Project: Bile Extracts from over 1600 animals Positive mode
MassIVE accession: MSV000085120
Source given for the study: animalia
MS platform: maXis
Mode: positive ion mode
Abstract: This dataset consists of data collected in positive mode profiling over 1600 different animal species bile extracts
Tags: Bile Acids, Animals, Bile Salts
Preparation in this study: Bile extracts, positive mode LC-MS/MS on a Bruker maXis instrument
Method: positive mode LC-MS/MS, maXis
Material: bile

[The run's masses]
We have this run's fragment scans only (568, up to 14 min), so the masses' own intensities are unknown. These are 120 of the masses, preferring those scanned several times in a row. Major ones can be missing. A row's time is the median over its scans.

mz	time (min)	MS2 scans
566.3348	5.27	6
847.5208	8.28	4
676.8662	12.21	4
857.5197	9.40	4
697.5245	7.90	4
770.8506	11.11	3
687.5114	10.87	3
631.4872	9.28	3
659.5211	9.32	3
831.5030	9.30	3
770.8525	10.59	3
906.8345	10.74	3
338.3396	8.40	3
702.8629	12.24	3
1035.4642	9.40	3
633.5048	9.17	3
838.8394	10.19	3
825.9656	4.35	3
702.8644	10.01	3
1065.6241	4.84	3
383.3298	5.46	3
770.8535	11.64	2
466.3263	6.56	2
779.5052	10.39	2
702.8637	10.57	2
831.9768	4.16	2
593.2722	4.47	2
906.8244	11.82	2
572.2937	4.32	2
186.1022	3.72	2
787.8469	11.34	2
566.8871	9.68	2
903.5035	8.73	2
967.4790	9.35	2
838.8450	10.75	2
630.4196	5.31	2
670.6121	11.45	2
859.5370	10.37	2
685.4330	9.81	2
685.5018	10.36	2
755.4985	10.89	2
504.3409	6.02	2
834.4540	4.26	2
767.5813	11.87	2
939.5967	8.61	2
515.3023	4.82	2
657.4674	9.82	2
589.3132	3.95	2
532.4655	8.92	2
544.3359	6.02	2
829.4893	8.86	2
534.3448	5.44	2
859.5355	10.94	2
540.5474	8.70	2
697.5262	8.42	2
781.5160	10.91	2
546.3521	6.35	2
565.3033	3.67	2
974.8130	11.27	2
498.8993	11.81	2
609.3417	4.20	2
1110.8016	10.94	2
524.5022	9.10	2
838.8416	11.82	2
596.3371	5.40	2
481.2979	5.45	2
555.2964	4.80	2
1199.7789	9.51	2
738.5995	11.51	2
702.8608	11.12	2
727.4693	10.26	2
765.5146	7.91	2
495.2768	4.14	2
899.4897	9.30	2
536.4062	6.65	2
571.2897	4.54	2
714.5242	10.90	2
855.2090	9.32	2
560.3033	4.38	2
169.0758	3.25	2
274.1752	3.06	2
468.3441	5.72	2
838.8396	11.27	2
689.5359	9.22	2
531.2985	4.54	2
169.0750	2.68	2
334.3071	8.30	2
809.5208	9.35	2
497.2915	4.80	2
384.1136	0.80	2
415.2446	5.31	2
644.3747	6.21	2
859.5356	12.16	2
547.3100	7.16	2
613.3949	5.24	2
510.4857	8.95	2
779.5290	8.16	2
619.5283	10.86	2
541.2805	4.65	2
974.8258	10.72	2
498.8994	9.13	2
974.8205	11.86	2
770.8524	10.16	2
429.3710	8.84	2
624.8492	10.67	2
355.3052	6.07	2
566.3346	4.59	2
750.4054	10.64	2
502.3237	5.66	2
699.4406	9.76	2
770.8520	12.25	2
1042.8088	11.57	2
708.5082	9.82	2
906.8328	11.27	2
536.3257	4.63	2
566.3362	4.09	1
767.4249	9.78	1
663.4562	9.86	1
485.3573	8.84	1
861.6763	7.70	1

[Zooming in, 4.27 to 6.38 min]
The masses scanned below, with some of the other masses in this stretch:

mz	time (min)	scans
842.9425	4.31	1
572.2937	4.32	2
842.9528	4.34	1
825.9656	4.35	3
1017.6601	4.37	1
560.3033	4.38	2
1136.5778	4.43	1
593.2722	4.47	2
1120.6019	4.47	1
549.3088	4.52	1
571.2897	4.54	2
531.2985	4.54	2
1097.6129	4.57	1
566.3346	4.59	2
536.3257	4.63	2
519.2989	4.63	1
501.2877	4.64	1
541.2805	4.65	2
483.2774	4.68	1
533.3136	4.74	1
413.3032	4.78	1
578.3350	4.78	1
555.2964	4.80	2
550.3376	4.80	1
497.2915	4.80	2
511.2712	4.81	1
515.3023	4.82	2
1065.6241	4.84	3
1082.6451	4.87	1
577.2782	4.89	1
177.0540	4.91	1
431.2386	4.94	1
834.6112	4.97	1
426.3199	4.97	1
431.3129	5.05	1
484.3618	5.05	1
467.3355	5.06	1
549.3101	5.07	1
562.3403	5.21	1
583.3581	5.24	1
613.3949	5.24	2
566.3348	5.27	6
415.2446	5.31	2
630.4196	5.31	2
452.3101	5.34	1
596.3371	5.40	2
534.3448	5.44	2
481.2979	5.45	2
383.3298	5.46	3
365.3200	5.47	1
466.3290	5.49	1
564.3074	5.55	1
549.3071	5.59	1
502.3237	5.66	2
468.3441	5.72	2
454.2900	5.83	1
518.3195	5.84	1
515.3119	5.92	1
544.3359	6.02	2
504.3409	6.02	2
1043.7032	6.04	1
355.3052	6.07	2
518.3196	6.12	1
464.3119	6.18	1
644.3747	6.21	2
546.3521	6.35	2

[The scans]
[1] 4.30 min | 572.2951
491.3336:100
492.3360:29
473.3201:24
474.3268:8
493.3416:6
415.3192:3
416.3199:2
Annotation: Ion formula probably C26H48NNaO9P+. This ion alone may not settle the call. Much of the strong signal is not assigned to this ion.

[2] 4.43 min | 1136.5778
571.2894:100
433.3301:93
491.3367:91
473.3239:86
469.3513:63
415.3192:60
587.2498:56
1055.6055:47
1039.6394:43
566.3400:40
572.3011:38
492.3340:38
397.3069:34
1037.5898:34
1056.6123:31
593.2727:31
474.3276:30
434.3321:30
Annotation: Ion formula probably C54H90NO24+.
Peak assignments:
397.3069 C27H41O2+
415.3192 C27H43O3+
433.3301 C27H45O4+
469.3513 C27H49O6+
473.3239 C29H45O5+
491.3367 C29H47O6+
492.3340 C28H46NO6+
1037.5898 C51H89O21+ (loss of C3HNO3)

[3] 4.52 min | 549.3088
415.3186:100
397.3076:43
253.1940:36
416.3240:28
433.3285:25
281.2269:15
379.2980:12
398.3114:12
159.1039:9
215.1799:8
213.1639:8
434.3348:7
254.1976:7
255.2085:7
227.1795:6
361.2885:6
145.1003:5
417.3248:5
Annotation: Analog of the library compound (CC(CCC(CCO)OS(=O)(=O)O)C1CCC2C3C(O)CC4CC(O)CCC4(C)C3CC(O)C12C); mass difference +30.0106, +CH2O. 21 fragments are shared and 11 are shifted. That gives C27H48O9S ([M+H]+). The formula is firmer than the structure.
Peak assignments:
145.1003 C11H13+
253.1940 C19H25+
255.2085 C19H27+
379.2980 C24H43OS+
397.3076 C24H45O2S+
415.3186 C24H47O3S+
433.3285 C24H49O4S+

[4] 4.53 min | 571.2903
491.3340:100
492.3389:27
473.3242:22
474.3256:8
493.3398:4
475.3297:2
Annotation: Elutes with scan 3, and together they fit one molecule, C27H48O9S, as [M+H]+ there and [M+Na]+ here. So this ion is probably C27H48NaO9S+.
Peak assignments:
473.3242 C27H46NaO5+ (loss of H2O4S)
491.3340 C27H48NaO6+ (loss of SO3)

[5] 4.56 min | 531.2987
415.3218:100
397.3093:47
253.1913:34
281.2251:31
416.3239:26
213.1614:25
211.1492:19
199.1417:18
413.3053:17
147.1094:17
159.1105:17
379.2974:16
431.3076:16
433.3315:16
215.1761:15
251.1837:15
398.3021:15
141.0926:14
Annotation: Comes out with scan 3, and the two masses fit one molecule, C27H48O9S, as [M+H]+ there and [M+H-H2O]+ here. So this ion is probably C27H47O8S+.
Peak assignments:
213.1614 C16H21+
215.1761 C16H23+
253.1913 C19H25+
379.2974 C24H43OS+
397.3093 C24H45O2S+
413.3053 C24H45O3S+
415.3218 C24H47O3S+
433.3315 C27H45O4+ (loss of H2O4S)

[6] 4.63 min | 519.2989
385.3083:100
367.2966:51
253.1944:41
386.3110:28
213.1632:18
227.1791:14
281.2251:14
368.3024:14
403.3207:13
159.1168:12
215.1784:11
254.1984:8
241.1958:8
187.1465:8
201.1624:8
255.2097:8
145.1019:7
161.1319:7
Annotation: [M+H]+ of C26H46O8S; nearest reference C12C(O)CC3CC(O)CCC3(C)C1CC(O)C1(C)C(C(C)CCC(CCO)OS(=O)(=O)O)CCC21, or a close isomer. Compound class: Steroids and steroid derivatives.
Peak assignments:
159.1168 C12H15+
161.1319 C12H17+
187.1465 C14H19+
201.1624 C15H21+
213.1632 C16H21+
215.1784 C16H23+
255.2097 C19H27+
385.3083 C23H45O2S+
403.3207 C23H47O3S+

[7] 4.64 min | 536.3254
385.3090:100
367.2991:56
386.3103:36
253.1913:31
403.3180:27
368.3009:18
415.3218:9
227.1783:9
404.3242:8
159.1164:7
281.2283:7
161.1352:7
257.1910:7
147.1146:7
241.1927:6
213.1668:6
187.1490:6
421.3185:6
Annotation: Appears at about the same time as scan 6, and together they fit one molecule, C26H46O8S, as [M+H]+ there and [M+NH4]+ here. The ion is then C26H50NO8S+.
Peak assignments:
147.1146 C11H15+
159.1164 C12H15+
161.1352 C9H21S+
213.1668 C13H25S+
227.1783 C17H23+
241.1927 C18H25+
253.1913 C19H25+
367.2991 C23H43OS+
385.3090 C23H45O2S+
403.3180 C23H47O3S+
415.3218 C24H47O3S+

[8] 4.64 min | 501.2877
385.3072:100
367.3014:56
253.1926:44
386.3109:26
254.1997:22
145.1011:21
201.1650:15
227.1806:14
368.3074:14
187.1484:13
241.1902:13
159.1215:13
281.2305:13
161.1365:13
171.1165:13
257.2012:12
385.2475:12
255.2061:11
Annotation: Appears at about the same time as scan 6, and together they fit one molecule, C26H46O8S, as [M+H]+ there and [M+H-H2O]+ here. So this ion is probably C26H45O7S+.
Peak assignments:
145.1011 C11H13+
161.1365 C9H21S+
171.1165 C13H15+
187.1484 C14H19+
253.1926 C19H25+
281.2305 C18H33S+
367.3014 C23H43OS+
385.3072 C23H45O2S+

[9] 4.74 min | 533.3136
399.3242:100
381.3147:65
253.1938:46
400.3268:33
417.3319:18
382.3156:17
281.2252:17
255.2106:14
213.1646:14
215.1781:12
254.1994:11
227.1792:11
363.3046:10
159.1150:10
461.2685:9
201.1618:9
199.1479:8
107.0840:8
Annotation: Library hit: CC(CCCC(C)(O)COS(=O)(=O)O)C1CCC2C3C(O)CC4CC(O)CCC4(C)C3CC(O)C12C; C27H48O8S; [M+H]+. Compound class: Lipids and lipid-like molecules > Steroids and steroid derivatives.
Peak assignments:
107.0840 C8H11+
159.1150 C12H15+
199.1479 C15H19+
201.1618 C15H21+
215.1781 C16H23+
253.1938 C19H25+
381.3147 C24H45OS+
399.3242 C24H47O2S+
461.2685 C27H41O4S+

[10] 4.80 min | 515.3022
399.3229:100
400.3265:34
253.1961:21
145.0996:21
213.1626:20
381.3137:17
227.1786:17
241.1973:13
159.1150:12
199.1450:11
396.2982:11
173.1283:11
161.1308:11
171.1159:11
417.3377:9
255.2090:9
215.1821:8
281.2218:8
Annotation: Comes out with scan 9, and together they fit one molecule, C27H48O8S, as [M+H]+ there and [M+H-H2O]+ here. Without that clue: [M+H-H2O]+ of C27H48O8S; probably 5b-Cyprinol sulfate, CC(CCCC(CO)COS(=O)(=O)O)C1CCC2C3C(O)CC4CC(O)CCC4(C)C3CC(O)C12C or a near isomer. Likely class: Steroids and steroid derivatives.
Peak assignments:
145.0996 C11H13+
159.1150 C12H15+
161.1308 C12H17+
171.1159 C13H15+
199.1450 C15H19+
213.1626 C16H21+
215.1821 C13H27S+
227.1786 C17H23+
241.1973 C15H29S+
255.2090 C19H27+
281.2218 C21H29+
381.3137 C24H45OS+
399.3229 C24H47O2S+
417.3377 C27H45O3+ (loss of H2O4S)
Ranked candidates for C27H48O8S [M+H-H2O]+:
5b-Cyprinol sulfate, CC(CCCC(CO)COS(=O)(=O)O)C1CCC2C3C(O)CC4CC(O)CCC4(C)C3CC(O)C12C, p=0.15
CC(CCCC(CO)CO)C1CCC2C3C(O)CC4CC(OS(=O)(=O)O)CCC4(C)C3CC(O)C12C, p=0.04
not listed, p=0.81

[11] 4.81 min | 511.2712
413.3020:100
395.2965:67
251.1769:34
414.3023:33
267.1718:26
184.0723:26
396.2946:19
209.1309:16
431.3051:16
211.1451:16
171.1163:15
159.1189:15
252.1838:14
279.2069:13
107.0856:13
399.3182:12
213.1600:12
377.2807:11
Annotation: Ion formula probably C27H43O7S+. This ion alone may not settle the call.
Peak assignments:
107.0856 C8H11+
159.1189 C9H19S+
171.1163 C13H15+
209.1309 C16H17+
211.1451 C16H19+
251.1769 C19H23+
267.1718 C19H23O+
279.2069 C21H27+
395.2965 C24H43O2S+
413.3020 C27H41O3+ (loss of H2O4S)

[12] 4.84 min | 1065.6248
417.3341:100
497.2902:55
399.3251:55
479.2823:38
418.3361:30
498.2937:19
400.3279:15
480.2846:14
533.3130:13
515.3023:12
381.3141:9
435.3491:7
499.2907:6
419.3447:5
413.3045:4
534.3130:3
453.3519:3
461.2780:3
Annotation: Composition C54H97O16S2+; not identified further. Likely class: Steroids and steroid derivatives.
Ranked candidates for C27H48O8S [2M+H]+:
5b-Cyprinol sulfate, CC(CCCC(CO)COS(=O)(=O)O)C1CCC2C3C(O)CC4CC(O)CCC4(C)C3CC(O)C12C, p=0.24
CC(CCCC(CO)COS(=O)(=O)O)C1CCC2C3C(O)CC4CC(O)CCC4(C)C3C(O)CC12C, p=0.07
CC(CCCC(C)(O)COS(=O)(=O)O)C1CCC2C3C(O)CC4CC(O)CCC4(C)C3CC(O)C12C, p=0.03
not listed, p=0.66

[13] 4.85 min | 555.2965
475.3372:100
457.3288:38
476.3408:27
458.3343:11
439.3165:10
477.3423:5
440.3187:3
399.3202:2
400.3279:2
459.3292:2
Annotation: Appears at about the same time as scan 9, and the two masses fit one molecule, C27H48O8S, as [M+H]+ there and [M+Na]+ here. So this ion is probably C27H48NaO8S+.
Peak assignments:
439.3165 C24H48NaO3S+
457.3288 C27H46NaO4+ (loss of H2O4S)
475.3372 C27H48NaO5+ (loss of SO3)

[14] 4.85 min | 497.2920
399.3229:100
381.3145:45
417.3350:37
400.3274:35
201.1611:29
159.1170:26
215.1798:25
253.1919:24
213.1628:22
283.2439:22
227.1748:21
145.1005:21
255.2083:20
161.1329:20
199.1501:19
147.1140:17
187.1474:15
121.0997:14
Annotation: Appears at about the same time as scan 9, and the two masses fit one molecule, C27H48O8S, as [M+H]+ there and [M+H-2H2O]+ here. So this ion is probably C27H45O6S+.
Peak assignments:
121.0997 C9H13+
145.1005 C11H13+
159.1170 C12H15+
161.1329 C12H17+
187.1474 C14H19+
199.1501 C12H23S+
201.1611 C15H21+
213.1628 C16H21+
253.1919 C19H25+
255.2083 C19H27+
381.3145 C24H45OS+
399.3229 C27H43O2+ (loss of H2O4S)
417.3350 C27H45O3+ (loss of SO3)

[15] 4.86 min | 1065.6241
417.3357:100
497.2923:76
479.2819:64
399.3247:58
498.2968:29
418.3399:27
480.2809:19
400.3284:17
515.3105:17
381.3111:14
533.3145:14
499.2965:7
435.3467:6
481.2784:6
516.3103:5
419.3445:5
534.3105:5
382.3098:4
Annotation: Composition C54H97O16S2+; not identified further. Likely class: Steroids and steroid derivatives.
Peak assignments:
381.3111 C27H41O+
Ranked candidates for C27H48O8S [2M+H]+:
5b-Cyprinol sulfate, CC(CCCC(CO)COS(=O)(=O)O)C1CCC2C3C(O)CC4CC(O)CCC4(C)C3CC(O)C12C, p=0.24
CC(CCCC(CO)COS(=O)(=O)O)C1CCC2C3C(O)CC4CC(O)CCC4(C)C3C(O)CC12C, p=0.07
CC(CCCC(C)(O)COS(=O)(=O)O)C1CCC2C3C(O)CC4CC(O)CCC4(C)C3CC(O)C12C, p=0.03
not listed, p=0.66

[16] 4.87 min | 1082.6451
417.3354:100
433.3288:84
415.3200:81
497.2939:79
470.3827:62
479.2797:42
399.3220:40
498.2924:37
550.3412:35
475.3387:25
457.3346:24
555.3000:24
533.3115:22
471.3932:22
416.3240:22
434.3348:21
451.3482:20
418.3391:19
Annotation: Ion formula probably C54H100NO16S2+. This ion alone may not settle the call.
Peak assignments:
399.3220 C27H43O2+
471.3932 C35H51+

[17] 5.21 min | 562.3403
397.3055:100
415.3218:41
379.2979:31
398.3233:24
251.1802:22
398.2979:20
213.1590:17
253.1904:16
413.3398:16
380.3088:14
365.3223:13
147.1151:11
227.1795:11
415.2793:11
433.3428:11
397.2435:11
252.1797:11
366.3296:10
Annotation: Ion formula probably C28H52NO8S+. This ion alone may not settle the call.
Peak assignments:
147.1151 C11H15+
397.3055 C27H41O2+
398.3233 C23H44NO4+
413.3398 C25H49O2S+
415.2793 C26H39O4+

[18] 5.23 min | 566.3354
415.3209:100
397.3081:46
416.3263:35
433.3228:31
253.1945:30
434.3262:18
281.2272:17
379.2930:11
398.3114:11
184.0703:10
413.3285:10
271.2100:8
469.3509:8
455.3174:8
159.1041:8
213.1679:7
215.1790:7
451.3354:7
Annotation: Composition C27H52NO9S+; not identified further. Likely class: Steroids and steroid derivatives.
Peak assignments:
213.1679 C13H25S+
215.1790 C16H23+
271.2100 C16H31OS+
397.3081 C24H45O2S+
415.3209 C24H47O3S+
469.3509 C27H49O6+ (loss of H3NO3S)

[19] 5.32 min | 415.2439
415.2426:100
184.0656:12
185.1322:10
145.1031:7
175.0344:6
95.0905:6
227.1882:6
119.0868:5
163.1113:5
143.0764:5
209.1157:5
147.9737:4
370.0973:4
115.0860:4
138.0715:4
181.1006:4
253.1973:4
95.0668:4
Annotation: Ion formula probably C18H40O8P+. This ion alone may not settle the call.

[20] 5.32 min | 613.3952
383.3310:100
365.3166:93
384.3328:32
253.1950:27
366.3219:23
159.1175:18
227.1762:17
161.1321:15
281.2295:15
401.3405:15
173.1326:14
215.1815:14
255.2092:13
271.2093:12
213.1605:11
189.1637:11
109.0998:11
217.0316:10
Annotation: C33H57O10+; most likely C33H56O10 as [M+H]+. No structure assigned. Likely class: Steroids and steroid derivatives.
Peak assignments:
109.0998 C8H13+
159.1175 C12H15+
161.1321 C12H17+
173.1326 C13H17+
189.1637 C14H21+
213.1605 C16H21+
217.0316 C8H9O7+
227.1762 C17H23+
253.1950 C19H25+
255.2092 C19H27+
383.3310 C27H43O+
401.3405 C27H45O2+

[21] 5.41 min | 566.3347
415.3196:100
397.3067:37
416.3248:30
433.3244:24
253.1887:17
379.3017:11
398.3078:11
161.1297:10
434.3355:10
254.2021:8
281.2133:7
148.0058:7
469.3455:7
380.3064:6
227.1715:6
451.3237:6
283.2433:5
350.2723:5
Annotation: Composition C27H52NO9S+; not identified further. Likely class: Steroids and steroid derivatives.
Peak assignments:
350.2723 C18H40NO3S+
415.3196 C24H47O3S+
451.3237 C23H47O8+
469.3455 C27H49O6+ (loss of H3NO3S)

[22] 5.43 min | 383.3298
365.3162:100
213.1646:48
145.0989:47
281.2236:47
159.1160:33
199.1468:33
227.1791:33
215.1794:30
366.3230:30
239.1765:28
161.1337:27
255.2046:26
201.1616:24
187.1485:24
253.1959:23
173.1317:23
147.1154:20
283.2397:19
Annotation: Composition C27H43O+; not identified further. Likely class: Steroids and steroid derivatives. Possibly formed in the source.
Peak assignments:
145.0989 C11H13+
147.1154 C11H15+
159.1160 C12H15+
173.1317 C13H17+
187.1485 C14H19+
199.1468 C15H19+
201.1616 C15H21+
213.1646 C16H21+
215.1794 C16H23+
227.1791 C17H23+
239.1765 C18H23+
253.1959 C19H25+
281.2236 C21H29+
283.2397 C21H31+
365.3162 C27H41+ (loss of H2O)

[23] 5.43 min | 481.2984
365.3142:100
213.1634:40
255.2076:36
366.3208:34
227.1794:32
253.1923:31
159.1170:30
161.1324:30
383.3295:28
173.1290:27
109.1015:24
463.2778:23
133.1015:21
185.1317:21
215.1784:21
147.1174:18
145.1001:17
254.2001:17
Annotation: C27H45O5S+; most likely C27H48O7S as [M+H-2H2O]+. No structure assigned. Likely class: Steroids and steroid derivatives.
Peak assignments:
109.1015 C8H13+
133.1015 C10H13+
145.1001 C11H13+
147.1174 C11H15+
159.1170 C12H15+
161.1324 C12H17+
185.1317 C14H17+
213.1634 C16H21+
215.1784 C16H23+
253.1923 C19H25+
255.2076 C19H27+
383.3295 C27H43O+ (loss of H2O4S)

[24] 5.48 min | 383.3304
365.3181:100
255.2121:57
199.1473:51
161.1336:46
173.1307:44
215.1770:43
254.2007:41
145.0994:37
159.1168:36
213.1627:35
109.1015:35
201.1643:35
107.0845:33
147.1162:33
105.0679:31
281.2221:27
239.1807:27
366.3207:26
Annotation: Composition C27H43O+; not identified further. Likely class: Steroids and steroid derivatives. Possibly formed in the source.
Peak assignments:
105.0679 C8H9+
107.0845 C8H11+
109.1015 C8H13+
145.0994 C11H13+
147.1162 C11H15+
159.1168 C12H15+
161.1336 C12H17+
173.1307 C13H17+
199.1473 C15H19+
201.1643 C15H21+
213.1627 C16H21+
215.1770 C16H23+
239.1807 C18H23+
255.2121 C19H27+
281.2221 C21H29+
365.3181 C27H41+ (loss of H2O)

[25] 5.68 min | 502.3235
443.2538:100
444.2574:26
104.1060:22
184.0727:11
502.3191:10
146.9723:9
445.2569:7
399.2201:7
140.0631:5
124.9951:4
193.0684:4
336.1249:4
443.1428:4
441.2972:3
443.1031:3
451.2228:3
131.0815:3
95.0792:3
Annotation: C24H50NNaO6P+; most likely C24H50NO6P as [M+Na]+. No structure assigned. Likely class: Glycerophospholipids.
Peak assignments:
104.1060 C5H14NO+
443.2538 C21H41NaO6P+ (loss of C3H9N)
502.3191 precursor

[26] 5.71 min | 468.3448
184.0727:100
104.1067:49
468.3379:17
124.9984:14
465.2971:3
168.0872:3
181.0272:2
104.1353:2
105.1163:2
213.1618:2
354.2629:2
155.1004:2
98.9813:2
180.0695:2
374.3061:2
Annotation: A weak lead: LPC O-15:0, C23H50NO6P, [M+H]+.
Peak assignments:
104.1067 C5H14NO+
124.9984 C2H6O4P+

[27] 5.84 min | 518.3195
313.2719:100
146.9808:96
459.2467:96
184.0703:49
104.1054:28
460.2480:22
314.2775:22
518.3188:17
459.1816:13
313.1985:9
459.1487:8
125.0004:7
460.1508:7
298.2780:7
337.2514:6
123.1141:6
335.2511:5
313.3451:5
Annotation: A weak lead: LPC 16:0, C24H50NO7P, [M+Na]+.
Peak assignments:
104.1054 C5H14NO+
146.9808 C2H5NaO4P+
313.2719 C19H37O3+
313.3451 C21H45O+
459.2467 C21H41NaO7P+ (loss of C3H9N)
518.3188 precursor

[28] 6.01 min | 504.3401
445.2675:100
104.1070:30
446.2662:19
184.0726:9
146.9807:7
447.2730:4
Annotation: A weak lead: LPC O-16:0, C24H52NO6P, [M+Na]+.
Peak assignments:
104.1070 C5H14NO+
146.9807 C2H5NaO4P+
445.2675 C21H43NaO6P+ (loss of C3H9N)
446.2662 C20H42NNaO6P+ (loss of C4H10)

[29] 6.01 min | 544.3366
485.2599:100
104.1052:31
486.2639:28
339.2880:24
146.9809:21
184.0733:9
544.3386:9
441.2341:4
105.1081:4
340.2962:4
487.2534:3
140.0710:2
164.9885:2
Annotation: C26H52NNaO7P+; most likely C26H52NO7P as [M+Na]+. No structure assigned. Likely class: Glycerophospholipids.
Peak assignments:
104.1052 C5H14NO+
146.9809 C2H5NaO4P+
441.2341 C21H39NaO6P+
485.2599 C23H43NaO7P+ (loss of C3H9N)
544.3386 precursor

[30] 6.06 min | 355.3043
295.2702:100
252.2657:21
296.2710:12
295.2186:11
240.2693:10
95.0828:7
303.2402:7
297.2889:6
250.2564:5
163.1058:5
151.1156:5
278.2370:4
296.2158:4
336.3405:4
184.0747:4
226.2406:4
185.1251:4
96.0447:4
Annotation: Formula candidates: C19H39N4O2+ 0.09. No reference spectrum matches.

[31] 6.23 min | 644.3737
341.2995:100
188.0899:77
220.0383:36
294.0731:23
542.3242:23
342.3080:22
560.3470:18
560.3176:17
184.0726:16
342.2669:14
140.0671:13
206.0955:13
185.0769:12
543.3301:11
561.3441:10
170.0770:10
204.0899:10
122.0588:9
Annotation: Ion formula probably C29H59NO12P+.
Peak assignments:
122.0588 C7H8NO+
184.0726 C5H15NO4P+
188.0899 C8H14NO4+
341.2995 C21H41O3+
560.3176 C24H51NO11P+ (loss of C5H8O)
Ranked candidates for C29H58NO12P [M+H]+:
CCCCCCCCCCCCCCCCCC(=O)OC(CO)COP(=O)(O)OCCNCC1(O)OCC(O)C(O)C1O, p=0.23
CCCCCCCCCCCCCCCCCC(=O)OCC(O)COP(=O)(O)OCCNCC1(O)OCC(O)C(O)C1O, p=0.17
not listed, p=0.60

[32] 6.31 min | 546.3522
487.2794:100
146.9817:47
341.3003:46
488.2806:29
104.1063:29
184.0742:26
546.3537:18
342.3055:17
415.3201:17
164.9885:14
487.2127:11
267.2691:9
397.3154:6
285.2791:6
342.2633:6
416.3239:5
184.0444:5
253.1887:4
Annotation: C26H54NO7P, [M+Na]+: LPC 18:0 or an isomer (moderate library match). Compound class: lysophosphatidylcholine.
Peak assignments:
104.1063 C5H14NO+
341.3003 C21H41O3+
487.2794 C23H45NaO7P+ (loss of C3H9N)
546.3537 precursor

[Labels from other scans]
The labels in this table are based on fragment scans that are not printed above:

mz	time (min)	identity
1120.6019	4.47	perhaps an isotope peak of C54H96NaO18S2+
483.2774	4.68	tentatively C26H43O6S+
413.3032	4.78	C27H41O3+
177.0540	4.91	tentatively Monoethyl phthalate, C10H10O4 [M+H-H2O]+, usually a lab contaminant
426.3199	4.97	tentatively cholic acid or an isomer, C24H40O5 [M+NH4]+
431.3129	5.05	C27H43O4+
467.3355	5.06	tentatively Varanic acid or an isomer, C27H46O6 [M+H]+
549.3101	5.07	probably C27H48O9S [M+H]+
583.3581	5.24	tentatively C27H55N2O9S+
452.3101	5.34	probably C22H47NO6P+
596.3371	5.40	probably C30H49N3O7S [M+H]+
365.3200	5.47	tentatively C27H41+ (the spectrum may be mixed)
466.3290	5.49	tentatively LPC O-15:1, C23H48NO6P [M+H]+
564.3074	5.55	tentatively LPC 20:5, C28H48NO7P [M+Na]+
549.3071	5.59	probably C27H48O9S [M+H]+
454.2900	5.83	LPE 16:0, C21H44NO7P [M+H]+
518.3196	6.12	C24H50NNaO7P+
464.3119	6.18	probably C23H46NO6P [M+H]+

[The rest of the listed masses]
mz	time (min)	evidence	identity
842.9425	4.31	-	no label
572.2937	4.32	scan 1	tentatively C26H48NNaO9P+ (the spectrum may be mixed)
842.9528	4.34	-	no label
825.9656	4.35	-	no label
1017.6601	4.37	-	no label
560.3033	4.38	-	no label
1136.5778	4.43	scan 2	tentatively C54H90NO24+
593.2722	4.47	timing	probably [M+2Na-H]+ of the molecule that gives 549.3088 (C27H48O9S)
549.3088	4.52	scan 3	probably C27H48O9S [M+H]+
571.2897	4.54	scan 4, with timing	probably [M+Na]+ of the molecule that gives 549.3088 (C27H48O9S)
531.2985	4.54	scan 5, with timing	probably [M+H-H2O]+ of the molecule that gives 549.3088 (C27H48O9S)
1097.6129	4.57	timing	probably [2M+H]+ of the molecule that gives 549.3088 (C27H48O9S)
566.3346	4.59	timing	probably [M+NH4]+ of the molecule that gives 549.3088 (C27H48O9S)
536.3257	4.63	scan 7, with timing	probably [M+NH4]+ of the molecule that gives 519.2989 (C26H46O8S)
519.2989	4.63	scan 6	tentatively CC(CCC(CCO)OS(=O)(=O)O)C1CCC2C3C(O)CC4CC(O)CCC4(C)C3CC(O)C12C or an isomer, C26H46O8S [M+H]+
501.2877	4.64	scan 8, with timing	probably [M+H-H2O]+ of the molecule that gives 519.2989 (C26H46O8S)
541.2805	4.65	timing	probably [M+Na]+ of the molecule that gives 519.2989 (C26H46O8S)
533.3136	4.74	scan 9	putatively CC(CCCC(C)(O)COS(=O)(=O)O)C1CCC2C3C(O)CC4CC(O)CCC4(C)C3CC(O)C12C, C27H48O8S [M+H]+
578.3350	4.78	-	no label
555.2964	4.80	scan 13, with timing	probably [M+Na]+ of the molecule that gives 533.3136 (C27H48O8S)
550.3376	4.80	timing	probably [M+NH4]+ of the molecule that gives 533.3136 (C27H48O8S)
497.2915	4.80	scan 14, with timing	probably [M+H-2H2O]+ of the molecule that gives 533.3136 (C27H48O8S)
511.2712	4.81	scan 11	tentatively C27H43O7S+
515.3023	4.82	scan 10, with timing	likely 5b-Cyprinol sulfate or an isomer, C27H48O8S [M+H-H2O]+, though it may just be [M+H-H2O]+ of the molecule that gives 533.3136 (C27H48O8S)
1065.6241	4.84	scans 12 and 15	C54H97O16S2+
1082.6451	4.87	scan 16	tentatively C54H100NO16S2+
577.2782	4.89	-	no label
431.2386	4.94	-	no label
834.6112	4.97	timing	probably [2M+NH4]+ of the molecule that gives 426.3199 (tentatively cholic acid or an isomer)
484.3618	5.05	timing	probably [M+NH4]+ of the molecule that gives 467.3355 (tentatively Varanic acid or an isomer)
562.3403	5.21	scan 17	tentatively C28H52NO8S+
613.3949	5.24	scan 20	probably C33H56O10 [M+H]+
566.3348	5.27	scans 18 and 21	C27H52NO9S+
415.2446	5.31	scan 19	tentatively C18H40O8P+
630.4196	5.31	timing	probably [M+NH4]+ of the molecule that gives 613.3949 (C33H56O10)
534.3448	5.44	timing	probably [M+NH4]+ of the molecule that gives 481.2979 (C27H48O7S)
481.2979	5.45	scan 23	probably C27H48O7S [M+H-2H2O]+
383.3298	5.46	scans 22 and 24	C27H43O+
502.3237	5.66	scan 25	probably C24H50NO6P [M+Na]+
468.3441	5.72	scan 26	tentatively LPC O-15:0, C23H50NO6P [M+H]+
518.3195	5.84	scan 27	tentatively LPC 16:0, C24H50NO7P [M+Na]+
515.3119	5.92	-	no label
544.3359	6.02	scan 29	probably C26H52NO7P [M+Na]+
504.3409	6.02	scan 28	tentatively LPC O-16:0, C24H52NO6P [M+Na]+
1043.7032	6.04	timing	probably [2M+H]+ of the molecule that gives 544.3359 (C26H52NO7P)
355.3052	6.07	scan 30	no label
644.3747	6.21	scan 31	tentatively C29H59NO12P+
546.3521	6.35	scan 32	tentatively LPC 18:0 or an isomer, C26H54NO7P [M+Na]+

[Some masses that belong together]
- At 4.52 min, 6 masses probably come from one molecule, C27H48O9S: 549.3088 [M+H]+, 571.2897 [M+Na]+, 566.3346 [M+NH4]+, 531.2985 [M+H-H2O]+, 593.2722 [M+2Na-H]+ and 1097.6129 [2M+H]+.
- At 4.63 min, 4 masses probably come from one molecule, tentatively CC(CCC(CCO)OS(=O)(=O)O)C1CCC2C3C(O)CC4CC(O)CCC4(C)C3CC(O)C12C or an isomer (C26H46O8S): 519.2989 [M+H]+, 541.2805 [M+Na]+, 536.3257 [M+NH4]+ and 501.2877 [M+H-H2O]+.
- At 4.74 min, 4 masses probably come from one molecule, putatively CC(CCCC(C)(O)COS(=O)(=O)O)C1CCC2C3C(O)CC4CC(O)CCC4(C)C3CC(O)C12C (C27H48O8S): 533.3136 [M+H]+, 555.2964 [M+Na]+, 550.3376 [M+NH4]+ and 497.2915 [M+H-2H2O]+.
- At 4.97 min, 2 masses probably come from one molecule, tentatively cholic acid or an isomer (C24H40O5): 426.3199 [M+NH4]+ and 834.6112 [2M+NH4]+.
- At 5.06 min, 2 masses probably come from one molecule, tentatively Varanic acid or an isomer (C27H46O6): 467.3355 [M+H]+ and 484.3618 [M+NH4]+.
- At 5.24 min, 2 masses probably come from one molecule, C33H56O10: 613.3949 [M+H]+ and 630.4196 [M+NH4]+.
- At 5.45 min, 2 masses probably come from one molecule, C27H48O7S: 481.2979 [M+H-2H2O]+ and 534.3448 [M+NH4]+.
- At 6.02 min, 2 masses probably come from one molecule, C26H52NO7P: 544.3359 [M+Na]+ and 1043.7032 [2M+H]+.